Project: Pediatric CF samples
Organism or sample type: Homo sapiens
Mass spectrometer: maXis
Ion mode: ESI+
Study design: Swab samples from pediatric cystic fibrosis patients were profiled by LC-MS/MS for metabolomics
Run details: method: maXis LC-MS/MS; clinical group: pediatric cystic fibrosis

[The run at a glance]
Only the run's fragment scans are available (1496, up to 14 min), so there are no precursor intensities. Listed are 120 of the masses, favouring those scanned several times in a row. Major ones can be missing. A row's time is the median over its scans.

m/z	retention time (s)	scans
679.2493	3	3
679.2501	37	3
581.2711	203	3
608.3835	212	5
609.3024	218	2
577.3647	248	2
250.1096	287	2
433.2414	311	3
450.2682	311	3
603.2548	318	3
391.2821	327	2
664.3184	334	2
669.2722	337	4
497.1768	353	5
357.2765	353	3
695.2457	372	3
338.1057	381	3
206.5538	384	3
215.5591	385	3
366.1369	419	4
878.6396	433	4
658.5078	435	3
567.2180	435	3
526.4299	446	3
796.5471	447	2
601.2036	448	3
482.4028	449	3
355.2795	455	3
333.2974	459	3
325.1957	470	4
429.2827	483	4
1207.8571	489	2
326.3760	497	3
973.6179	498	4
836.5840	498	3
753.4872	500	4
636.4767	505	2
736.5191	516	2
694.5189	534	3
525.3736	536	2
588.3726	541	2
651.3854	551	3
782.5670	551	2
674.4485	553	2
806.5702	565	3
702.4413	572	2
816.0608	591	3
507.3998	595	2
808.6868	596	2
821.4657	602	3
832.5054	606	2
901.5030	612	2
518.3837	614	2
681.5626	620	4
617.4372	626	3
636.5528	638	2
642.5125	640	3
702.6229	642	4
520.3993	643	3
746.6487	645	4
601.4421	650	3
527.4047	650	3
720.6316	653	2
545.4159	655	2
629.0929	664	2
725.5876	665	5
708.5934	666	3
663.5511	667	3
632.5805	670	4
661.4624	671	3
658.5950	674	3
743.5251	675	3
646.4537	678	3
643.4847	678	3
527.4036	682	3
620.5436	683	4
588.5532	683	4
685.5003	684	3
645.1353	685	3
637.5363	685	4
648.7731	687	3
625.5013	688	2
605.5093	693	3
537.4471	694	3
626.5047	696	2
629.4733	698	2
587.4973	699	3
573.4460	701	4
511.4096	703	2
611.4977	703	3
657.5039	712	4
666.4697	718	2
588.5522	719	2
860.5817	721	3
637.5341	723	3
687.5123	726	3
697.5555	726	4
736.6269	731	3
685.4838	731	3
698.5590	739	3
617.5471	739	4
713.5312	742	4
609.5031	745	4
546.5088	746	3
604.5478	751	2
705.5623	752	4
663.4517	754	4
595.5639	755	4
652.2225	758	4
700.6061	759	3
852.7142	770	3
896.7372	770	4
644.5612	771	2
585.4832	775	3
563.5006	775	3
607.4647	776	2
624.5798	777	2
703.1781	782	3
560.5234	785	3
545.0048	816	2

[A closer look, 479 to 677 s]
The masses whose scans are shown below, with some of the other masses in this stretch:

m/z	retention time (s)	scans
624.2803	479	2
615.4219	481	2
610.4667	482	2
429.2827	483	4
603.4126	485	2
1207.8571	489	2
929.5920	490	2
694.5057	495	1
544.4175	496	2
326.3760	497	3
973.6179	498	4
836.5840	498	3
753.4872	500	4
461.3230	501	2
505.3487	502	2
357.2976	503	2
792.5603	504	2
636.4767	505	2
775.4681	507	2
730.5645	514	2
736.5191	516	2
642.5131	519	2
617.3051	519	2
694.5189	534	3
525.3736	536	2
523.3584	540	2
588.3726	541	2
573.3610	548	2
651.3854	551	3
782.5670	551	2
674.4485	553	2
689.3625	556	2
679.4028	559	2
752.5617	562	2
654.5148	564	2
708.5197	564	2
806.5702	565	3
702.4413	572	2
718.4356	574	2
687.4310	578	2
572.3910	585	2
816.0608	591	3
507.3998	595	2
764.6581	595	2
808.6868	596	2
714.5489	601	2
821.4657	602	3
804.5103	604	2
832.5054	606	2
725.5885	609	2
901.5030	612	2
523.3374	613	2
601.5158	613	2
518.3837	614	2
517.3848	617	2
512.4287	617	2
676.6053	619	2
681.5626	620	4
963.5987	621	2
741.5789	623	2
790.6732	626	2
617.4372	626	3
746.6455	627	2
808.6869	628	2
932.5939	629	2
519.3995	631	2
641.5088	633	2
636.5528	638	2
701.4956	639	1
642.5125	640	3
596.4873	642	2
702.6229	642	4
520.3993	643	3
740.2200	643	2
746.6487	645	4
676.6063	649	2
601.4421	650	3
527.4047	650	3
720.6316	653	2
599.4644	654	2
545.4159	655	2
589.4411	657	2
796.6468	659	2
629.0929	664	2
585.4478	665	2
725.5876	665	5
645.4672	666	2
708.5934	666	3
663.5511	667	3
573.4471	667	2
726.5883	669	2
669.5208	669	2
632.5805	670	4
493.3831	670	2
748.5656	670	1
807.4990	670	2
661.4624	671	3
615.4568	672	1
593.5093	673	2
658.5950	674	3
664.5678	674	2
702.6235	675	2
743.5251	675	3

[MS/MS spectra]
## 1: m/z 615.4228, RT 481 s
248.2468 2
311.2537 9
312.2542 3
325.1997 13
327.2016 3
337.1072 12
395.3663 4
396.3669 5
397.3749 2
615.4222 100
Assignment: Tentative composition C35H60NaO7+. This scan alone may not settle the call.

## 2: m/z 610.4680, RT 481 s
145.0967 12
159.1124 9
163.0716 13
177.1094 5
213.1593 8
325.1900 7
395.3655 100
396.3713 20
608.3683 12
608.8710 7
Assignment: Tentative composition C35H64NO7+. This scan alone may not settle the call. Much of the strong signal is not assigned to this ion.

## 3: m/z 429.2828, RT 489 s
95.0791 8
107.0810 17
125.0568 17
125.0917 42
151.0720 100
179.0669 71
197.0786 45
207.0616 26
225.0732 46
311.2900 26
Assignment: Tentative composition C23H41O7+. Another ion of the same compound would help confirm this. Much of the strong signal is not assigned to this ion.

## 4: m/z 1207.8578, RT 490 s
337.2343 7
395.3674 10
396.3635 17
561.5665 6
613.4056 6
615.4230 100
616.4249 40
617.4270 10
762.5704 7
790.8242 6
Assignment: Tentative composition C70H120NaO14+. Another ion of the same compound would help confirm this. Much of the strong signal is not assigned to this ion.

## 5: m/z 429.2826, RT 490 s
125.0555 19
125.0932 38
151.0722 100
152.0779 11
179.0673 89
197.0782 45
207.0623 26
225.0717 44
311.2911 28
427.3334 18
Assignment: Tentative composition C23H41O7+. Another ion of the same compound would help confirm this. Much of the strong signal is not assigned to this ion.

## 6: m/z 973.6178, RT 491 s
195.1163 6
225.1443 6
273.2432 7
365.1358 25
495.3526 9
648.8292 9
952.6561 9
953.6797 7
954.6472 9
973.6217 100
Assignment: Unassigned.

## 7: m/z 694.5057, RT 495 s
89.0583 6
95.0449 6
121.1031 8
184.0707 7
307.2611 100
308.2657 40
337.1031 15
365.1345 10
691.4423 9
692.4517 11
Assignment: Tentative composition C34H73NNaO11+. Another ion of the same compound would help confirm this.

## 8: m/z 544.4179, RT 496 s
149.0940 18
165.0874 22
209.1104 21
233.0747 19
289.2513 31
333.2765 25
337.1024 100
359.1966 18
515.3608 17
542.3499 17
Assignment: Tentative composition C30H58NO7+. This scan alone may not settle the call. Much of the strong signal is not assigned to this ion.

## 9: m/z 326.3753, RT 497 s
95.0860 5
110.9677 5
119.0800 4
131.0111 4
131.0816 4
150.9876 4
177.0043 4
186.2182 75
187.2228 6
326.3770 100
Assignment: Tentative composition C22H48N+. This scan alone may not settle the call.

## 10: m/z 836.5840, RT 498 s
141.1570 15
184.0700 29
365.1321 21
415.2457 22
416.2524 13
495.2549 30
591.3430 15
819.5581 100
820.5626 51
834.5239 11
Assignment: Mass differences fit NH3 to 819.5581.

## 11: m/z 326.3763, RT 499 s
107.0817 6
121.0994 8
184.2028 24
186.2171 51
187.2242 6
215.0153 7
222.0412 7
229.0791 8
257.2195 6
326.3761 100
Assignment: Tentative composition C22H48N+.

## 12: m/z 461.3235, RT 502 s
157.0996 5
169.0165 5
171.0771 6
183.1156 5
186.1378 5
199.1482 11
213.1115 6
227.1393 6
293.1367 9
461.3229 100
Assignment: Tentative composition C28H45O5+. This scan alone may not settle the call.

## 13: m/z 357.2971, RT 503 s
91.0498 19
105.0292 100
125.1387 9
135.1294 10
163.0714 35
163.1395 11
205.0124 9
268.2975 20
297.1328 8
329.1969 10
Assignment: Tentative composition C21H41O4+. This scan alone may not settle the call. Much of the strong signal is not assigned to this ion.

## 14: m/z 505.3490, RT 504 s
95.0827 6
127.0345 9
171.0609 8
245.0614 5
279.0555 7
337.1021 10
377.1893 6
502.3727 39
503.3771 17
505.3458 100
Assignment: No confident match or formula.

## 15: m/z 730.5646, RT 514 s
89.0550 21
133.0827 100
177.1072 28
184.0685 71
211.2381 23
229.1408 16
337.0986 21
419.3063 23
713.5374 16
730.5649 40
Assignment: Tentative composition C37H80NO12+. This scan alone may not settle the call. Much of the strong signal is not assigned to this ion.

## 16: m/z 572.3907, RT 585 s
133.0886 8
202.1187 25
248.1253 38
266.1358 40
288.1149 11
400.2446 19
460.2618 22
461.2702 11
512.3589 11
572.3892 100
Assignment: Not annotated.

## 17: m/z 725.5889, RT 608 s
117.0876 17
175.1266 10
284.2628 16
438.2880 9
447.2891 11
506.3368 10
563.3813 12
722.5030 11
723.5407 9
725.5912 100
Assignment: Tentative composition C41H82NaO8+. Another ion of the same compound would help confirm this.

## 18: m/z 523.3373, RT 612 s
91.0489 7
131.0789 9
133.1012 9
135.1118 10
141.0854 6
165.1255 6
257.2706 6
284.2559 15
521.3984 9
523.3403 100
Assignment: Fragments with one fitting formula: 135.1118 C5H15N2O2+, 133.1012 C10H13+.

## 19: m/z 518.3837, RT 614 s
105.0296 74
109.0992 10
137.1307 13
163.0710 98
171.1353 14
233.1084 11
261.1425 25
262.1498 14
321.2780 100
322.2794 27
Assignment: Unknown.

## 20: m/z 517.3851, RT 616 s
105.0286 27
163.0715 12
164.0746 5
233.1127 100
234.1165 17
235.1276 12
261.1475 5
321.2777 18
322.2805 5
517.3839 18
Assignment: Tentative composition C30H54NaO5+. Another ion of the same compound would help confirm this.

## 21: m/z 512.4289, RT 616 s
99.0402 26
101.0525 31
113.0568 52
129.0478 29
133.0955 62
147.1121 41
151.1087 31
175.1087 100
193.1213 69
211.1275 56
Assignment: Tentative composition C30H58NO5+. This scan alone may not settle the call. Much of the strong signal is not assigned to this ion.

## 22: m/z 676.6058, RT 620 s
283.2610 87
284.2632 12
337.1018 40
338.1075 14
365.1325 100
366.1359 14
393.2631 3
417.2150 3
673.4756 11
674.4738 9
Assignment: Tentative composition C39H82NO7+.

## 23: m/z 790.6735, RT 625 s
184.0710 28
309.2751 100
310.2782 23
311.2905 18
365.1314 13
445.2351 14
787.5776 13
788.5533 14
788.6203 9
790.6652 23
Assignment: Tentative composition C45H92NO9+. This scan alone may not settle the call. Much of the strong signal is not assigned to this ion.

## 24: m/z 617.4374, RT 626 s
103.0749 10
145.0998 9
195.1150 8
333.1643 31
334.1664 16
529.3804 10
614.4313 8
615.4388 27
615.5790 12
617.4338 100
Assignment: Tentative composition C35H62NaO7+. Another ion of the same compound would help confirm this.

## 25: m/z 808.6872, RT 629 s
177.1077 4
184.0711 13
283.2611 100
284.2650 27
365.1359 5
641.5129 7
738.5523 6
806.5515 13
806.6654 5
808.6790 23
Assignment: Tentatively CCCCCCCCCCCCCCCC(=O)OCCOCCOCCOCCOCCOCCOCCOCCOCCCCCCCCCCCCC or a related isomer (C45H90O10, [M+NH4]+). This scan alone may not settle the call.
Fragment ions: 283.2611 C18H35O2+ | 808.6790 precursor

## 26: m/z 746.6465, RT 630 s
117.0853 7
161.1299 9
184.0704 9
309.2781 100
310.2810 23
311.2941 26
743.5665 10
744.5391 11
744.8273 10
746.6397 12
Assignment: Tentative formulas, best first: C43H88NO8+ 0.14.

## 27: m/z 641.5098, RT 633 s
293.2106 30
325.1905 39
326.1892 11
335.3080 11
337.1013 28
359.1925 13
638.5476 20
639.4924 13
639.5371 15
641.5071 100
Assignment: The ion is C39H70NaO5+. Another ion of the same compound would help confirm this.

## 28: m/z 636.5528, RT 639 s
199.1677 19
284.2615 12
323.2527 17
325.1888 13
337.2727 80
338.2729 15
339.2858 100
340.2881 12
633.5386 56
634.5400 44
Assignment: The ion is C39H74NO5+.

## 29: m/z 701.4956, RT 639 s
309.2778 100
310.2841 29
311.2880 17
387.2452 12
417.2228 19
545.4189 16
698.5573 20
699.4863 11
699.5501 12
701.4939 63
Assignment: Tentative composition C42H69O8+. This scan alone may not settle the call.

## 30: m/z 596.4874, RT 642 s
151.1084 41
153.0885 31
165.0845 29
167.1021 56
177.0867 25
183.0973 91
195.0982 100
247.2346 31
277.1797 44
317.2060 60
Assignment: The ion is C35H66NO6+. This scan alone may not settle the call. Much of the strong signal is not assigned to this ion.

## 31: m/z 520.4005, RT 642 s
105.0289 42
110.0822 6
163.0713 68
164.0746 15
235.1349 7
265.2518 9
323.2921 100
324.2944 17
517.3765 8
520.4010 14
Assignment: Tentative composition C31H54NO5+. This scan alone may not settle the call. Much of the strong signal is not assigned to this ion.

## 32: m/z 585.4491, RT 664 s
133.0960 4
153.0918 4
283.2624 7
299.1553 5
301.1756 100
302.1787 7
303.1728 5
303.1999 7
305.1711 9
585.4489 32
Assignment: Tentative composition C37H61O5+. This scan alone may not settle the call. Much of the strong signal is not assigned to this ion.

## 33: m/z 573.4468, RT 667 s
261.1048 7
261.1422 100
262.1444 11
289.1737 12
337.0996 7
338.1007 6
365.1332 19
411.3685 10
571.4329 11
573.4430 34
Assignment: Tentative composition C36H61O5+. This scan alone may not settle the call. Much of the strong signal is not assigned to this ion.

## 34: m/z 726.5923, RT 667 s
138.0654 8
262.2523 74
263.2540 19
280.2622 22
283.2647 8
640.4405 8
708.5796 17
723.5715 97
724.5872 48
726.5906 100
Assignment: Mass differences fit H2O to 708.5796. Fragments with one fitting formula: 138.0654 C6H8N3O+.

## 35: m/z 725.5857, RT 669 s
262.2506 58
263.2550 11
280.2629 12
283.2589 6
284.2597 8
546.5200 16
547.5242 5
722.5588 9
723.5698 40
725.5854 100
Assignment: Tentative composition C41H82NaO8+. Another ion of the same compound would help confirm this.

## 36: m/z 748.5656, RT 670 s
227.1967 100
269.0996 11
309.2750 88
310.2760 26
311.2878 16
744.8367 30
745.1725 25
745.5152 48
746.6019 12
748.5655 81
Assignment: Tentative composition C42H79NNaO8+. Another ion of the same compound would help confirm this.

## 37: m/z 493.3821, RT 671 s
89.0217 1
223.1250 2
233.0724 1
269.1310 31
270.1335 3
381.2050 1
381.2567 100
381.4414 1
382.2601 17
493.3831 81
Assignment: Tentative composition C28H54NaO5+. This scan alone may not settle the call. Much of the strong signal is not assigned to this ion.

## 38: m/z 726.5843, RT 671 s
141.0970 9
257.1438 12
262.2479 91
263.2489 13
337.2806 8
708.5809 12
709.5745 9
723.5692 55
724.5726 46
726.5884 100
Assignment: Tentative composition C42H80NO8+.

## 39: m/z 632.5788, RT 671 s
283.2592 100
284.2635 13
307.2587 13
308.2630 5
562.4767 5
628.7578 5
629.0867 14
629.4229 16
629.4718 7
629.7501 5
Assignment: The ion is C37H78NO6+. This scan alone may not settle the call. Much of the strong signal is not assigned to this ion.

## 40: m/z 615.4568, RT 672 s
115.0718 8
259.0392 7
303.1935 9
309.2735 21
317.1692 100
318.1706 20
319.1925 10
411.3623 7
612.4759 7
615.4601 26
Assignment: Tentative composition C36H64NaO6+. This scan alone may not settle the call.

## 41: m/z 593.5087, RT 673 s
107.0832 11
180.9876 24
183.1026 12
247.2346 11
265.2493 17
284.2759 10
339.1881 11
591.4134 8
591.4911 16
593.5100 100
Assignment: Tentative composition C35H70NaO5+. Another ion of the same compound would help confirm this.

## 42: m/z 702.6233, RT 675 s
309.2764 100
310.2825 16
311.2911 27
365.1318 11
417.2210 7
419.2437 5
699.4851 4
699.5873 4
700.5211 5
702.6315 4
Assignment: Tentative composition C41H84NO7+.
Fragment ions: 309.2764 C20H37O2+

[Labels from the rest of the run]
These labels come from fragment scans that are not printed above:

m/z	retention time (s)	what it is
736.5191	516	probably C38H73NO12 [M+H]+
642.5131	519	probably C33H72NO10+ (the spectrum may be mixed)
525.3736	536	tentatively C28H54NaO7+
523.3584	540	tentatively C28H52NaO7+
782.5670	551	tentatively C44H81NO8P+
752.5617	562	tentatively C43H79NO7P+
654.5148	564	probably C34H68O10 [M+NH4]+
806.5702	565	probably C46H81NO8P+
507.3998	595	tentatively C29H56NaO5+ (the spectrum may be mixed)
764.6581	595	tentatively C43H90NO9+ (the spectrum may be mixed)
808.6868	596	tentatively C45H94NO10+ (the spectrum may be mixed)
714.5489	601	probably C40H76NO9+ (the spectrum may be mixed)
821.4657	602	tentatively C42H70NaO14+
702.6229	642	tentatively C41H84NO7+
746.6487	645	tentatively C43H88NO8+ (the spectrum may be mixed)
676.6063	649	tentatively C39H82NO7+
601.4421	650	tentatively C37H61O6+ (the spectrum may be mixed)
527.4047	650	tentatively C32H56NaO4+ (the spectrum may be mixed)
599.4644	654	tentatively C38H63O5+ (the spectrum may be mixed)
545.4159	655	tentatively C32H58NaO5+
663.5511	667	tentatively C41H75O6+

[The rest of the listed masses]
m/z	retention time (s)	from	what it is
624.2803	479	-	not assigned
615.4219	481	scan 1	tentatively C35H60NaO7+
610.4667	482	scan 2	tentatively C35H64NO7+ (the spectrum may be mixed)
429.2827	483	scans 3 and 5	tentatively C23H41O7+ (the spectrum may be mixed)
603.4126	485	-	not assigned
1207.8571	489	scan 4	tentatively C70H120NaO14+ (the spectrum may be mixed)
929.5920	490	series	probably a PEG-type polymer or detergent, in a series with steps of C2H4O
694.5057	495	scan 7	tentatively C34H73NNaO11+
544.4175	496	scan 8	tentatively C30H58NO7+ (the spectrum may be mixed)
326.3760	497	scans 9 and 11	tentatively C22H48N+
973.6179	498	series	probably a PEG-type polymer or detergent, in a series with steps of C2H4O
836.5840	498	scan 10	not assigned
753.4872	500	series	probably a PEG-type polymer or detergent, in a series with steps of C2H4O
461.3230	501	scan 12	tentatively C28H45O5+
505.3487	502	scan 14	not assigned
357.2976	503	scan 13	tentatively C21H41O4+ (the spectrum may be mixed)
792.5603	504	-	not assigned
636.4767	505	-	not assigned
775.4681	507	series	probably a PEG-type polymer or detergent, in a series with steps of C2H4O
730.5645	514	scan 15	tentatively C37H80NO12+ (the spectrum may be mixed)
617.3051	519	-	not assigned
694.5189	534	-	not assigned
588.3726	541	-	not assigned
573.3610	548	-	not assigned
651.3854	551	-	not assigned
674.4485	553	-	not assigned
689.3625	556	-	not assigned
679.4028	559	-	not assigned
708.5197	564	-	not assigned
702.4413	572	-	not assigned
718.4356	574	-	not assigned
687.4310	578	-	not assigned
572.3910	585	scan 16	not assigned
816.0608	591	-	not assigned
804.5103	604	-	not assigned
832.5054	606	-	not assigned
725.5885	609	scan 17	tentatively C41H82NaO8+
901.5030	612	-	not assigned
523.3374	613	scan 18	not assigned
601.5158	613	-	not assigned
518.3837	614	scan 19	not assigned
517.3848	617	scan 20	tentatively C30H54NaO5+
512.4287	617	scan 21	tentatively C30H58NO5+ (the spectrum may be mixed)
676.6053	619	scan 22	tentatively C39H82NO7+
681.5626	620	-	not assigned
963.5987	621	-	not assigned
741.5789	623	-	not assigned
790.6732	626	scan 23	tentatively C45H92NO9+ (the spectrum may be mixed)
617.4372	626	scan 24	tentatively C35H62NaO7+
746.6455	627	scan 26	not assigned
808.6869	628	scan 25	tentatively CCCCCCCCCCCCCCCC(=O)OCCOCCOCCOCCOCCOCCOCCOCCOCCCCCCCCCCCCC or an isomer, C45H90O10 [M+NH4]+, usually a lab contaminant
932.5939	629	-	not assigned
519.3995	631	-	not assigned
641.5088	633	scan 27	probably C39H70NaO5+
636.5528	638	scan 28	probably C39H74NO5+
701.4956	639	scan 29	tentatively C42H69O8+
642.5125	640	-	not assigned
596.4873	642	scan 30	probably C35H66NO6+ (the spectrum may be mixed)
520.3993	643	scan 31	tentatively C31H54NO5+ (the spectrum may be mixed)
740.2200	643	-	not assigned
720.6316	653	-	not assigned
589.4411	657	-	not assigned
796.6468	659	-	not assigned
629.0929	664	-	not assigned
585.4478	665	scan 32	tentatively C37H61O5+ (the spectrum may be mixed)
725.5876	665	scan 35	tentatively C41H82NaO8+
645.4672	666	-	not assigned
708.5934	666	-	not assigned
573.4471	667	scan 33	tentatively C36H61O5+ (the spectrum may be mixed)
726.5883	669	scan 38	tentatively C42H80NO8+
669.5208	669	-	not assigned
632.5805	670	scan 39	probably C37H78NO6+ (the spectrum may be mixed)
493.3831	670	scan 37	tentatively C28H54NaO5+ (the spectrum may be mixed)
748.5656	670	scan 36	tentatively C42H79NNaO8+
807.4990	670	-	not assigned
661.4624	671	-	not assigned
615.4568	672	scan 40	tentatively C36H64NaO6+
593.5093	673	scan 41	tentatively C35H70NaO5+
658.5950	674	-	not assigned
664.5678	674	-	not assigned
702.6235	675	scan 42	tentatively C41H84NO7+
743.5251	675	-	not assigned